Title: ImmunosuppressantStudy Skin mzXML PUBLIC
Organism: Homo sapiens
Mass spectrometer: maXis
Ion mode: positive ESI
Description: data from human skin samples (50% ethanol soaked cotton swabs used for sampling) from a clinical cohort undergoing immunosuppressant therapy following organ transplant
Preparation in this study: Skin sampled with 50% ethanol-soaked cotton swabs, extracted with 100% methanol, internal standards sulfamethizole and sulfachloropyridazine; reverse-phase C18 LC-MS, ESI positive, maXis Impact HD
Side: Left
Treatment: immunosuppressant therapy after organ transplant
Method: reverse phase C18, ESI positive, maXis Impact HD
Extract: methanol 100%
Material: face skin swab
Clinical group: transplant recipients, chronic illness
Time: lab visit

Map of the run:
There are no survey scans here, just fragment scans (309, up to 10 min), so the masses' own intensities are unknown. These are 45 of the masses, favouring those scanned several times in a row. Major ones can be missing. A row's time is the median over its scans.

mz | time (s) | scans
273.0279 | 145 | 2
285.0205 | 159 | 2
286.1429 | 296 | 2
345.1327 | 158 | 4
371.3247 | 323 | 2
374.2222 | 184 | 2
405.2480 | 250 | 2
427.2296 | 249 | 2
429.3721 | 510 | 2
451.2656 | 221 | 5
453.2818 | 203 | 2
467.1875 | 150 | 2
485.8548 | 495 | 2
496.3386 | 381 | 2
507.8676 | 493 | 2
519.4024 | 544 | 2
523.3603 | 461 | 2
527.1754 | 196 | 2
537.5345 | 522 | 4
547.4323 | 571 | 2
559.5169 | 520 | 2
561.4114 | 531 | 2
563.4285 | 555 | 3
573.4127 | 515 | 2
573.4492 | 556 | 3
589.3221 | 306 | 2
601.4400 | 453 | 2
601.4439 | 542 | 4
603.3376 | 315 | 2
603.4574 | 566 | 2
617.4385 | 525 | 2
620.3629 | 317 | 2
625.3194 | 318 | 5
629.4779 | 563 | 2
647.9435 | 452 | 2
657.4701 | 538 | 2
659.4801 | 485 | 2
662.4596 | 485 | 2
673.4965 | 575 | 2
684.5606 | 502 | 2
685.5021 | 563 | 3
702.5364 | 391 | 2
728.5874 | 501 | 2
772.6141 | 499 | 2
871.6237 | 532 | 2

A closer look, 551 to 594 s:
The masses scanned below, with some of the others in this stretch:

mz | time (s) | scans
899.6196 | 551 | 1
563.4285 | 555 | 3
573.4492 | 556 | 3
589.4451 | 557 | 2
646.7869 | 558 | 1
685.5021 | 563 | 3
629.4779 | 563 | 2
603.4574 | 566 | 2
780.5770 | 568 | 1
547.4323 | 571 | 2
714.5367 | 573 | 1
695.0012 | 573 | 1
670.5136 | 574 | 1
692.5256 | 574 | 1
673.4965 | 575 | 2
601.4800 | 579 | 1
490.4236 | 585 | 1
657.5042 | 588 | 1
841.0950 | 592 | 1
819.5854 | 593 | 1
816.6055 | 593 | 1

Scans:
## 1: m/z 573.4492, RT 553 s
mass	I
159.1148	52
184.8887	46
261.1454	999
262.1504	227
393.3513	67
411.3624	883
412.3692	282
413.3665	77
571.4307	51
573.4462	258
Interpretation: Best ion formula, uncertain: C36H61O5+. This scan alone may not settle the call.

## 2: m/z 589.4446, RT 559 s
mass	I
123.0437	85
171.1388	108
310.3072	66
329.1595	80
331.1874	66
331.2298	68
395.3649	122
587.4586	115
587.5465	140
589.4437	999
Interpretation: Best ion formula, uncertain: C36H61O6+. This scan alone may not settle the call.

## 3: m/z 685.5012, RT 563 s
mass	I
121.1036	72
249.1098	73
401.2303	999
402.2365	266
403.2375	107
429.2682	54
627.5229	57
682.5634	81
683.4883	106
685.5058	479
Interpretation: Best ion formula, uncertain: C40H70NaO7+.
Peaks:
  249.1098 = C12H18NaO4+
  401.2303 = C22H34NaO5+
  685.5058 = precursor

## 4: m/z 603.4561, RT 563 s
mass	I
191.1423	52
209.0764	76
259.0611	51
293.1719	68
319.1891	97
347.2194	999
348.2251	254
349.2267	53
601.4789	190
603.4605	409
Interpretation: Best ion formula, uncertain: C35H64NaO6+. This scan alone may not settle the call.
Peaks:
  191.1423 = C13H19O+
  293.1719 = C15H26NaO4+
  347.2194 = C19H32NaO4+
  603.4605 = precursor

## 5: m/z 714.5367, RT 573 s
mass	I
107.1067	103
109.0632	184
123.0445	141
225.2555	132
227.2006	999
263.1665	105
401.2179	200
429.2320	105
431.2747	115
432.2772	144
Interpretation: Best ion formula, uncertain: C36H76NO12+.
Peaks:
  123.0445 = C7H7O2+
  227.2006 = C14H27O2+
  263.1665 = C19H21N+•
  429.2320 = C18H37O11+

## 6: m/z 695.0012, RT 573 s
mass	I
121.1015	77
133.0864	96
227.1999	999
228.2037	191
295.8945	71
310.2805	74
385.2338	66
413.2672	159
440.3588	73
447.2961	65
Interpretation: Low-mass fragments fit 133.0864 C6H13O3+, 121.1015 C9H13+.

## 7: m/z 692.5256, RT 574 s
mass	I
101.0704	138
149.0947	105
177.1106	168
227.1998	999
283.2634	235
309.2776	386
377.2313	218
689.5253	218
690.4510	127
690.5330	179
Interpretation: Low-mass fragments fit 101.0704 C4H9N2O+.

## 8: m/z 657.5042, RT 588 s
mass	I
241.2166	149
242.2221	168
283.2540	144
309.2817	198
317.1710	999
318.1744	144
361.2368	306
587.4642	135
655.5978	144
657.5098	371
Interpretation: Best ion formula, uncertain: C39H70NaO6+. This spectrum alone may not be enough to confirm it.
Peaks:
  241.2166 = C15H29O2+
  317.1710 = C17H26NaO4+
  657.5098 = precursor

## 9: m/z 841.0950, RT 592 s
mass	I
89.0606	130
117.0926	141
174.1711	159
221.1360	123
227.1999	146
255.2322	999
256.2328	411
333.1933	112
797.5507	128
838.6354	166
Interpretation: Low-mass fragments fit 174.1711 C7H20N5+, 89.0606 C4H9O2+.

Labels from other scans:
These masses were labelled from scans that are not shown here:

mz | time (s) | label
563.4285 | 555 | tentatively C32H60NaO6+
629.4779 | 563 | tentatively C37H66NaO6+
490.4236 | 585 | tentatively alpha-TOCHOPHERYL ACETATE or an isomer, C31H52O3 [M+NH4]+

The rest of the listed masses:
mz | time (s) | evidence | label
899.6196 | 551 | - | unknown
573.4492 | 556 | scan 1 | tentatively C36H61O5+
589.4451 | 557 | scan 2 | tentatively C36H61O6+
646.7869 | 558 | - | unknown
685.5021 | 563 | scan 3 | tentatively C40H70NaO7+
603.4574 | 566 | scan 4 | tentatively C35H64NaO6+
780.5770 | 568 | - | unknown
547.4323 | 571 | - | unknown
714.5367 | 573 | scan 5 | tentatively C36H76NO12+
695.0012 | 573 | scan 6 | unknown
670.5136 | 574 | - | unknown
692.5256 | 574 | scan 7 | unknown
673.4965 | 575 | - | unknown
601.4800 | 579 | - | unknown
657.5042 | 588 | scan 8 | tentatively C39H70NaO6+
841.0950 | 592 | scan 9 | unknown
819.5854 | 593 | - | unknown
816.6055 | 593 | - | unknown